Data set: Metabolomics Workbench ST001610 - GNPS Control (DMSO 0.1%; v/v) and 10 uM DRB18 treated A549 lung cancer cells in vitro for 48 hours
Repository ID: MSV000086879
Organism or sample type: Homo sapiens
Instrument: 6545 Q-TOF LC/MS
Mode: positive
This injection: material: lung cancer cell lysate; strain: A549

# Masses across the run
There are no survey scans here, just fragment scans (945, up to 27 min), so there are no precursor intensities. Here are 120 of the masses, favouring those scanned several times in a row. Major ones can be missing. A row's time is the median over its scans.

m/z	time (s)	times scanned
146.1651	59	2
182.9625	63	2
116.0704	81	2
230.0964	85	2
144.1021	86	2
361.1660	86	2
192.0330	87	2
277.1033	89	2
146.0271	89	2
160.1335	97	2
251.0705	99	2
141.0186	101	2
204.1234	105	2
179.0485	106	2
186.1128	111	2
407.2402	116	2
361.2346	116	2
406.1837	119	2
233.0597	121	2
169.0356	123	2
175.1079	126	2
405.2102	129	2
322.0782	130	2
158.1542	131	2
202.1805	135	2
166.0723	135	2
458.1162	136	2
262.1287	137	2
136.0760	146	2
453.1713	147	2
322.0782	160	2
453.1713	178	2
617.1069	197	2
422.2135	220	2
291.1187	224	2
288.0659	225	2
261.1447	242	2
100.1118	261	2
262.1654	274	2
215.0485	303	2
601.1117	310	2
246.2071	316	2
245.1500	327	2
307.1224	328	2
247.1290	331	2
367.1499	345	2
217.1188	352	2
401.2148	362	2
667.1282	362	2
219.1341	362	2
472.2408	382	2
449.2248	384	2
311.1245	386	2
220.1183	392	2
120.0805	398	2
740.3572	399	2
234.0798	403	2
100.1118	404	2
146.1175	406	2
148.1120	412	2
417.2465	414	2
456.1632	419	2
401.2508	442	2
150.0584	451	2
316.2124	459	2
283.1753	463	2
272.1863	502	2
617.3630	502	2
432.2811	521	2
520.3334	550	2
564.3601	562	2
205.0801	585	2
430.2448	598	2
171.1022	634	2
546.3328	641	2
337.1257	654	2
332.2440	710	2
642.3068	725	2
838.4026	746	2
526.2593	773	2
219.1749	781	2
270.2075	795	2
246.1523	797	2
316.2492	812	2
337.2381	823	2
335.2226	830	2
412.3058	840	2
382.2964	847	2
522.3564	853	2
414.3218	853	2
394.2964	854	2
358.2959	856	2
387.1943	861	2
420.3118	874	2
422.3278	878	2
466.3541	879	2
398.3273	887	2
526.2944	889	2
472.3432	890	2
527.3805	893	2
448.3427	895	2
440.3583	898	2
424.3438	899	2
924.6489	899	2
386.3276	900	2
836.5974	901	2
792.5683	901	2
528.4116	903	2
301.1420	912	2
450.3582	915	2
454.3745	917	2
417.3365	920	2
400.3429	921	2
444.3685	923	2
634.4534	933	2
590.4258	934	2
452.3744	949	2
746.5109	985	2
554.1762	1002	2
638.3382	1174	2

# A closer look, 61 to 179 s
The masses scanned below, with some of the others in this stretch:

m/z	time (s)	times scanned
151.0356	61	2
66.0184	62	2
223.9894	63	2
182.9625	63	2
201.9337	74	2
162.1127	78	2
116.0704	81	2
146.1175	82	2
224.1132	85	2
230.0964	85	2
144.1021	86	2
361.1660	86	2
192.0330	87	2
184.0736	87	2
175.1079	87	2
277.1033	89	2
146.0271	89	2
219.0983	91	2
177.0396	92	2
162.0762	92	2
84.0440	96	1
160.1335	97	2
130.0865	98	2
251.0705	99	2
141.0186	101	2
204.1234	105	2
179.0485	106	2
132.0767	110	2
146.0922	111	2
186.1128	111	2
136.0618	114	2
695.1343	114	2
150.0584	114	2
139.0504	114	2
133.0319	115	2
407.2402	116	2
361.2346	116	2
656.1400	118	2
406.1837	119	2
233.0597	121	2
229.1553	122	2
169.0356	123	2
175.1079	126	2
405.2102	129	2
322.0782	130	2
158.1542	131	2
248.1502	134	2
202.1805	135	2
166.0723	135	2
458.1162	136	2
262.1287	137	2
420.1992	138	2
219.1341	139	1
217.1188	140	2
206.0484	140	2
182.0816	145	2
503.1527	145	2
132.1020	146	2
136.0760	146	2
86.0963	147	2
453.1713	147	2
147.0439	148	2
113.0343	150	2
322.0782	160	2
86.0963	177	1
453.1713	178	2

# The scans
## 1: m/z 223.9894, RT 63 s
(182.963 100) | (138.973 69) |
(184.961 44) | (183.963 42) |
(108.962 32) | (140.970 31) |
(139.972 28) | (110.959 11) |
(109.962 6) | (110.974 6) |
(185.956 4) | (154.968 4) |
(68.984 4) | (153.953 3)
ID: Likely inorganic or metal-containing ion.

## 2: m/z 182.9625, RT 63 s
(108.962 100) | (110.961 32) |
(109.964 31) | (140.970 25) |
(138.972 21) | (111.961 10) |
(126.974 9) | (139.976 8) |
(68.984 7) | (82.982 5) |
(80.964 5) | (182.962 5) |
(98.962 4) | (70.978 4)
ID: Likely inorganic or metal-containing ion.

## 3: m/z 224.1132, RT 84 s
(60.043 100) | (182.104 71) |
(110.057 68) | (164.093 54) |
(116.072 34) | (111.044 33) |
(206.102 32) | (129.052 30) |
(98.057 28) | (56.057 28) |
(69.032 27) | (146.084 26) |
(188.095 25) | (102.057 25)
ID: Composition C8H18NO6+; not identified further. A better scan would help confirm this.

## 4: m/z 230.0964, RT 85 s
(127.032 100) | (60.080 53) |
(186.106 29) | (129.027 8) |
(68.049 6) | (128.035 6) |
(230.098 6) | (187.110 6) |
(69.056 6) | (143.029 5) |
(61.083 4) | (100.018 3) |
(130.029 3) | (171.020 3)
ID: [M]+, C9H16N3O2S, [nH]1c(CC(C(=O)O)[N+](C)(C)C)c[nH]c1=S, Ergothioneine [level 2].
Peaks: 60.080: C3H10N+ protonated trimethylamine; 68.049: C4H6N+; 127.032: C5H7N2S+; 186.106: C8H16N3S+; 230.098: precursor

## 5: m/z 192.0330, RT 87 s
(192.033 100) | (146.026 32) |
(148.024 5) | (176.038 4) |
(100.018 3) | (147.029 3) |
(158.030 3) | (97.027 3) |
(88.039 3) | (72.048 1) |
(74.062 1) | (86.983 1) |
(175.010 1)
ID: C6H10NO4S+; most likely C6H9NO4S as [M+H]+. No structure assigned. Class: Carboxylic acids and derivatives. A better scan would help confirm this.
Ranked candidates for C6H9NO4S [M+H]+: 2-methyl-1,3-thiazolidine-2,4-dicarboxylic acid, CC1(C(=O)O)NC(C(=O)O)CS1, p=45%; 2-(carboxymethyl)-1,3-thiazolidine-4-carboxylic acid, O=C(O)CC1NC(C(=O)O)CS1, p=7%; 2-methyl-1,3-thiazolidine-2,5-dicarboxylic acid, CC1(C(=O)O)NCC(C(=O)O)S1, p=5%; thiomorpholine-3,5-dicarboxylic acid, O=C(O)C1CSCC(C(=O)O)N1, p=4%; not listed, p=39%
Peaks: 88.039: C3H6NO2+; 97.027: C5H5O2+; 146.026: C5H8NO2S+; 192.033: precursor

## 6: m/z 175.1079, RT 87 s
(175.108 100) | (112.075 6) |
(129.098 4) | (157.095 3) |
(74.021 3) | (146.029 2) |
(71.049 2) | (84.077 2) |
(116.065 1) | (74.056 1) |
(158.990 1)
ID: C7H15N2O3+; most likely C7H14N2O3 as [M+H]+. No structure assigned.

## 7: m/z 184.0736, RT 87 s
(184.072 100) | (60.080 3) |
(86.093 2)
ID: Composition C5H15NO4P+; not identified further. A better scan would help confirm this.
Peaks: 60.080: C3H10N+; 184.072: precursor

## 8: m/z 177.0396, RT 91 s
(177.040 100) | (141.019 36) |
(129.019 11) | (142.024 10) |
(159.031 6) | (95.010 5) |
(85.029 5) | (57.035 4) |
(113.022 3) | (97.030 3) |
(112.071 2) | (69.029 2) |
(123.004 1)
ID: Likely Ascorbic acid, O=C1OC(C(O)CO)C(O)=C1O (C6H8O6, [M+H]+). Class: Dihydrofurans. A better scan would help confirm this.
Ranked candidates for C6H8O6 [M+H]+: Ascorbic acid, O=C1OC(C(O)CO)C(O)=C1O, p=79%; 3,4,5-trihydroxy-2-(hydroxymethyl)-2,3-dihydropyran-6-one, O=C1OC(CO)C(O)C(O)=C1O, p=3%; not listed, p=18%
Peaks: 85.029: C4H5O2+; 113.022: C5H5O3+; 129.019: C5H5O4+; 141.019: C6H5O4+; 177.040: precursor

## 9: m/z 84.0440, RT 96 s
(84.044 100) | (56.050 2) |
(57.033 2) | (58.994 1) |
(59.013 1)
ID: Tentative composition C4H6NO+. May be an in-source fragment.
Peaks: 56.050: C3H6N+; 57.033: C3H5O+; 84.044: precursor

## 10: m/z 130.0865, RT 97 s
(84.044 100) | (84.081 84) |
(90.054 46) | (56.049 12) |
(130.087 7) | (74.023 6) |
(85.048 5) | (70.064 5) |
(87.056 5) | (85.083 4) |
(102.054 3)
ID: [M+H]+ of C6H11NO2; best candidate, uncertain: Pipecolic acid, O=C(O)C1CCCCN1.
Ranked candidates for C6H11NO2 [M+H]+: Pipecolic acid, O=C(O)C1CCCCN1, p=67%; not listed, p=33%
Peaks: 56.049: C3H6N+; 70.064: C4H8N+; 74.023: C2H4NO2+; 84.044: C4H6NO+; 84.081: C5H10N+; 90.054: C3H8NO2+; 130.087: precursor

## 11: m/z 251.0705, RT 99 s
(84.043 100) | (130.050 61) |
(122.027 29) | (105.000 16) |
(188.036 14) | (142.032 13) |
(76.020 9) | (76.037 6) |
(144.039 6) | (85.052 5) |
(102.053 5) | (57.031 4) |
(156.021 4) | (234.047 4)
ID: Composition C8H15N2O5S+; not identified further. A better scan would help confirm this.
Peaks: 105.000: C3H5O2S+; 122.027: C3H8NO2S+; 130.050: C5H8NO3+; 142.032: C6H8NOS+

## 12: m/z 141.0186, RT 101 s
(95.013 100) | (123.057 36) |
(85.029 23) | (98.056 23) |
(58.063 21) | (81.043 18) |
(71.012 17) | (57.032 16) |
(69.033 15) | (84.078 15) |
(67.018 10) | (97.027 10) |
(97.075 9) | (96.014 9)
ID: Composition C6H5O4+; not identified further. A better scan would help confirm this.
Ranked candidates for C6H4O4 [M+H]+: 3,5-dihydroxycyclohexa-3,5-diene-1,2-dione, O=C1C=C(O)C=C(O)C1=O, p=19%; 3-(oxiran-2-yl)furan-2,5-dione, O=C1C=C(C2CO2)C(=O)O1, p=9%; 2-(5-oxofuran-2-ylidene)acetic acid, O=C(O)C=C1C=CC(=O)O1, p=3%; not listed, p=69%
Peaks: 67.018: C4H3O+; 69.033: C4H5O+; 71.012: C3H3O2+; 85.029: C4H5O2+; 95.013: C5H3O2+

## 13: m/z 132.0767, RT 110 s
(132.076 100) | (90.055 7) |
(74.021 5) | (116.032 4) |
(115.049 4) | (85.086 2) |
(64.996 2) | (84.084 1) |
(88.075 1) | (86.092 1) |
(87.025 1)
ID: C4H10N3O2+; most likely C4H9N3O2 as [M+H]+. No structure assigned.

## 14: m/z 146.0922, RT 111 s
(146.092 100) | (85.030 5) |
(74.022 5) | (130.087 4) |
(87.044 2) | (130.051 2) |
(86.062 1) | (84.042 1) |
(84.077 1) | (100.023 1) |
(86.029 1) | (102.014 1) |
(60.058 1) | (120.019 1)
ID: Composition C5H12N3O2+; not identified further. A better scan would help confirm this.

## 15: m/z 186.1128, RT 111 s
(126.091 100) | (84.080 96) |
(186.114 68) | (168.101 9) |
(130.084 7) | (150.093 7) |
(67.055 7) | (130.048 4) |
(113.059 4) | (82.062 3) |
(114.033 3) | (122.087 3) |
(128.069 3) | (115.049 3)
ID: C9H16NO3+; most likely C9H15NO3 as [M+H]+. No structure assigned.
Peaks: 67.055: C5H7+; 84.080: C5H10N+; 126.091: C7H12NO+; 168.101: C9H14NO2+; 186.114: precursor

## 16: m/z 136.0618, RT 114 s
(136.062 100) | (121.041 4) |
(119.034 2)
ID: Composition C5H6N5+; not identified further. A better scan would help confirm this.

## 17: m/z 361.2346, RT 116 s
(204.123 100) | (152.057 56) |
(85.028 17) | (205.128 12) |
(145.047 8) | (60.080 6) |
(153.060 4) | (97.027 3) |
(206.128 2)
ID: Low-mass fragments fit 85.028 C4H5O2+, 60.080 C3H10N+. No formula scored well. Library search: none.

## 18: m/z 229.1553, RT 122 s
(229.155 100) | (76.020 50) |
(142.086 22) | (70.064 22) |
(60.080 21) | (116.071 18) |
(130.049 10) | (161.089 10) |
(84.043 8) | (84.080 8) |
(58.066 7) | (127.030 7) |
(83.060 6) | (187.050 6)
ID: Tentative composition C11H21N2O3+. A better scan would help confirm this.

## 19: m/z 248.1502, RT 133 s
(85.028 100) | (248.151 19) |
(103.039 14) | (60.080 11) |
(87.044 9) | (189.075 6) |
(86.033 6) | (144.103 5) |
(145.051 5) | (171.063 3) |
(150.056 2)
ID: C11H21NO5, seen as [M+H]+: CAR 4:0;O.
Peaks: 85.028: C4H5O2+; 103.039: C4H7O3+; 189.075: C8H13O5+; 248.151: precursor

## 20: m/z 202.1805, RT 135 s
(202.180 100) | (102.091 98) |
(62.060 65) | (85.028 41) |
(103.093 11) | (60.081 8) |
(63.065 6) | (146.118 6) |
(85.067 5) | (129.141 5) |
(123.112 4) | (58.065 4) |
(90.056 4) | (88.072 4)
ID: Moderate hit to 4-Hydroxy-1-(2-hydroxyethyl)-2,2,6,6-tetramethylpiperidine, CC1(C)CC(O)CC(C)(C)N1CCO; C11H23NO2 as [M+H]+. The formula is firmer than the structure.
Peaks: 62.060: C2H8NO+; 102.091: C5H12NO+; 202.180: precursor

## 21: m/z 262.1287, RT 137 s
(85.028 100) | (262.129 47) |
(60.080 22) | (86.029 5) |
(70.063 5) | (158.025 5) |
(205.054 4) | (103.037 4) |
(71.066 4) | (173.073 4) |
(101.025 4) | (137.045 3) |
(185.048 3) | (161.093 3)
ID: CAR 4:1;O2, C11H19NO6, [M+H]+; acylcarnitine by its class-specific fragments.
Peaks: 60.080: C3H10N+; 85.028: C4H5O2+; 262.129: precursor

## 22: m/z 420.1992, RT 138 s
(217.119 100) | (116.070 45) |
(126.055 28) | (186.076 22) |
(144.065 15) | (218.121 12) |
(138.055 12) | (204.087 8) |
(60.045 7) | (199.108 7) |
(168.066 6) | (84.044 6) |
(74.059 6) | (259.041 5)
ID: C17H30N3O9+; most likely C17H29N3O9 as [M+H]+. No structure assigned.
Ranked candidates for C17H29N3O9 [M+H]+: CC(=O)NC1C(OC(C)C(N)C(=O)N2CCCC2C(=O)O)OC(CO)C(O)C1O (in silico), p=20%; not listed, p=80%
Peaks: 60.045: C2H6NO+; 84.044: C4H6NO+; 116.070: C5H10NO2+; 126.055: C6H8NO2+; 138.055: C7H8NO2+; 144.065: C6H10NO3+; 168.066: C8H10NO3+; 186.076: C8H12NO4+; 199.108: C9H15N2O3+; 204.087: C8H14NO5+; 217.119: C9H17N2O4+

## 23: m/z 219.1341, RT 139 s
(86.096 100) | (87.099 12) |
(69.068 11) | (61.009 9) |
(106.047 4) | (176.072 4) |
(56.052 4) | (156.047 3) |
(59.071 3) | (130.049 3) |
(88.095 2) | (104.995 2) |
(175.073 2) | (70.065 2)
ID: Tentative composition C9H19N2O4+. The call may need more than this one scan.
Ranked candidates for C9H18N2O4 [M+H]+: isoleucylserine, CCC(C)C(N)C(=O)NC(CO)C(=O)O, p=11%; not listed, p=89%
Peaks: 86.096: C5H12N+

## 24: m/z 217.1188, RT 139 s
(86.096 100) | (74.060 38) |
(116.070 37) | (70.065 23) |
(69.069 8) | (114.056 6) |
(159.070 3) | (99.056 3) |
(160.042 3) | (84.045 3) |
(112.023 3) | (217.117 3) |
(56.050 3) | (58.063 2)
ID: Composition C9H17N2O4+; not identified further. Class: Carboxylic acids and derivatives.
Peaks: 69.069: C5H9+; 70.065: C4H8N+; 74.060: C3H8NO+; 86.096: C5H12N+; 116.070: C5H10NO2+; 217.117: precursor

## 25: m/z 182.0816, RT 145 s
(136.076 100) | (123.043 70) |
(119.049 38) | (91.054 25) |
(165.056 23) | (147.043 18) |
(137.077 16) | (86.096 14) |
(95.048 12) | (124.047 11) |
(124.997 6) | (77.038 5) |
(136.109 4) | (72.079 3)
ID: Neutral formula C9H11NO3 ([M+H]+); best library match Tyrosine, SMILES NC(Cc1ccc(O)cc1)C(=O)O.
Peaks: 77.038: C6H5+; 91.054: C7H7+; 95.048: C6H7O+; 119.049: C8H7O+; 136.076: C8H10NO+

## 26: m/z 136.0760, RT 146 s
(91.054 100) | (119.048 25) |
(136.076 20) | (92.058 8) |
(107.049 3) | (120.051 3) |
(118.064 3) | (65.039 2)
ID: Composition C8H10NO+; not identified further.
Peaks: 91.054: C7H7+; 119.048: C8H7O+; 136.076: precursor

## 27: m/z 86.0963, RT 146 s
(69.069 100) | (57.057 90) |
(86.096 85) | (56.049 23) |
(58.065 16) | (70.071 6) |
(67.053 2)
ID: Composition C5H12N+; not identified further.
Peaks: 56.049: C3H6N+; 58.065: C3H8N+; 69.069: C5H9+; 86.096: precursor

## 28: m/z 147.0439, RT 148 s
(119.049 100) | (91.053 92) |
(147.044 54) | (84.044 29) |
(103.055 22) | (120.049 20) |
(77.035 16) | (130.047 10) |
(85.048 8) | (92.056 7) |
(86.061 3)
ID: Composition C9H7O2+; not identified further.
Peaks: 91.053: C7H7+; 119.049: C8H7O+; 147.044: precursor

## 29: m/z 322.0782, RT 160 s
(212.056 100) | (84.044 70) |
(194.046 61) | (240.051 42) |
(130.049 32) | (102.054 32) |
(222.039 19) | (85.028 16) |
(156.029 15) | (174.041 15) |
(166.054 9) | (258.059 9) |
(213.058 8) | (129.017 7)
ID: C11H16NO10+; most likely C11H15NO10 as [M+H]+. No structure assigned.
Peaks: 84.044: C4H6NO+; 85.028: C4H5O2+; 102.054: C4H8NO2+; 130.049: C5H8NO3+; 156.029: C6H6NO4+; 212.056: C9H10NO5+; 222.039: C10H8NO5+; 240.051: C10H10NO6+; 258.059: C10H12NO7+

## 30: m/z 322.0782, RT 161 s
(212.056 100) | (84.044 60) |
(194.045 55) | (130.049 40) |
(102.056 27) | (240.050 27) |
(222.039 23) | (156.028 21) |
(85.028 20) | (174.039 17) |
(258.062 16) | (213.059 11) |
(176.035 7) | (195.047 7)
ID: C11H16NO10+; most likely C11H15NO10 as [M+H]+. No structure assigned. Class: Carboxylic acids and derivatives.
Peaks: 84.044: C4H6NO+; 85.028: C4H5O2+; 130.049: C5H8NO3+; 156.028: C6H6NO4+; 174.039: C6H8NO5+; 176.035: C9H6NO3+; 194.045: C9H8NO4+; 212.056: C9H10NO5+; 222.039: C10H8NO5+; 240.050: C10H10NO6+

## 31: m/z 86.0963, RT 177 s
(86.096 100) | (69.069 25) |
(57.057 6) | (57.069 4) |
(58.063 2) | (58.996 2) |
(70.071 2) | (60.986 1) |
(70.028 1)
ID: Composition C5H12N+; not identified further.
Peaks: 57.069: C4H9+; 69.069: C5H9+; 86.096: precursor

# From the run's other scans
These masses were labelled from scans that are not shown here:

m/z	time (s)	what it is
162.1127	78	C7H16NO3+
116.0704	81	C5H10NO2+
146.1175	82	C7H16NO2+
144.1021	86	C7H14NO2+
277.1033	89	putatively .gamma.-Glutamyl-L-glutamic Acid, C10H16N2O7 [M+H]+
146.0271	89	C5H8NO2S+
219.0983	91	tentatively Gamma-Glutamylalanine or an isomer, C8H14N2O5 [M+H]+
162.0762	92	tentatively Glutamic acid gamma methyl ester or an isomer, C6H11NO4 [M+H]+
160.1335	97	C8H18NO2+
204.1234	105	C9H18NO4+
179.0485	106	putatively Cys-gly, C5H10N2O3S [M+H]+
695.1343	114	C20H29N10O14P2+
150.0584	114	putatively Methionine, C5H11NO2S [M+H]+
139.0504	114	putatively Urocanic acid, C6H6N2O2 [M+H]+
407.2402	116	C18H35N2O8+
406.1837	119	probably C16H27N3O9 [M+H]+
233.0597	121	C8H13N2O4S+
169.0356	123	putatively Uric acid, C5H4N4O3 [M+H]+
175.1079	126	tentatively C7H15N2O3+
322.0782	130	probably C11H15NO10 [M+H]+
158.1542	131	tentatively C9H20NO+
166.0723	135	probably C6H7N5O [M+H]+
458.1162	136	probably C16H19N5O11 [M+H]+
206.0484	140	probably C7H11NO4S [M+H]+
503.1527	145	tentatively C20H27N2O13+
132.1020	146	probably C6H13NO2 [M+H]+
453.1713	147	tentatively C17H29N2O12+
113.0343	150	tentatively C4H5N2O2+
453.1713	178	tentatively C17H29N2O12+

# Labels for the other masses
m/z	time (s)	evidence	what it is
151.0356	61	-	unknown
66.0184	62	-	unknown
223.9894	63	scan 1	probably an inorganic or metal-containing ion
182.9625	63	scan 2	probably an inorganic or metal-containing ion
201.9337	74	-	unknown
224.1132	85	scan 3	probably C8H18NO6+
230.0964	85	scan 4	putatively Ergothioneine, C9H16N3O2S [M]+
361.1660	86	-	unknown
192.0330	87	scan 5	probably C6H9NO4S [M+H]+
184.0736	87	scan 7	probably C5H15NO4P+
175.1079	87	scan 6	probably C7H14N2O3 [M+H]+
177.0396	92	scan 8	likely Ascorbic acid, C6H8O6 [M+H]+
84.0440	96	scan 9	tentatively C4H6NO+
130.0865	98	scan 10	tentatively Pipecolic acid, C6H11NO2 [M+H]+
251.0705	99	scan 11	probably C8H15N2O5S+
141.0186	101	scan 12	probably C6H5O4+
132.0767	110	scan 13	probably C4H9N3O2 [M+H]+
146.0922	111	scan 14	probably C5H12N3O2+
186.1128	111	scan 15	probably C9H15NO3 [M+H]+
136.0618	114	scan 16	probably C5H6N5+
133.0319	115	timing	probably [M+H-NH3]+ of the molecule that gives 150.0584 (putatively Methionine)
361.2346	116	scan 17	unknown
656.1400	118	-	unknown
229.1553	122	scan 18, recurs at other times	tentatively C11H21N2O3+ (perhaps background, or a peak's tail)
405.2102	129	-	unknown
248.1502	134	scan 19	putatively CAR 4:0;O, C11H21NO5 [M+H]+
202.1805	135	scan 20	tentatively 4-Hydroxy-1-(2-hydroxyethyl)-2,2,6,6-tetramethylpiperidine or an isomer, C11H23NO2 [M+H]+, usually a lab contaminant
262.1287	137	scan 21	CAR 4:1;O2, C11H19NO6 [M+H]+
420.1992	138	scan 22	probably C17H29N3O9 [M+H]+
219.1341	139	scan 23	tentatively C9H19N2O4+
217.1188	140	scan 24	C9H17N2O4+
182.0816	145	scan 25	putatively Tyrosine, C9H11NO3 [M+H]+
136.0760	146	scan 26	C8H10NO+
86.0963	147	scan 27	C5H12N+
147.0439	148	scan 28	C9H7O2+
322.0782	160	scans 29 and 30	probably C11H15NO10 [M+H]+
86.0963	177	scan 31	C5H12N+

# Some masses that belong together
- At 114 s, 2 masses probably come from one molecule, putatively Methionine (C5H11NO2S): 150.0584 [M+H]+ and 133.0319 [M+H-NH3]+.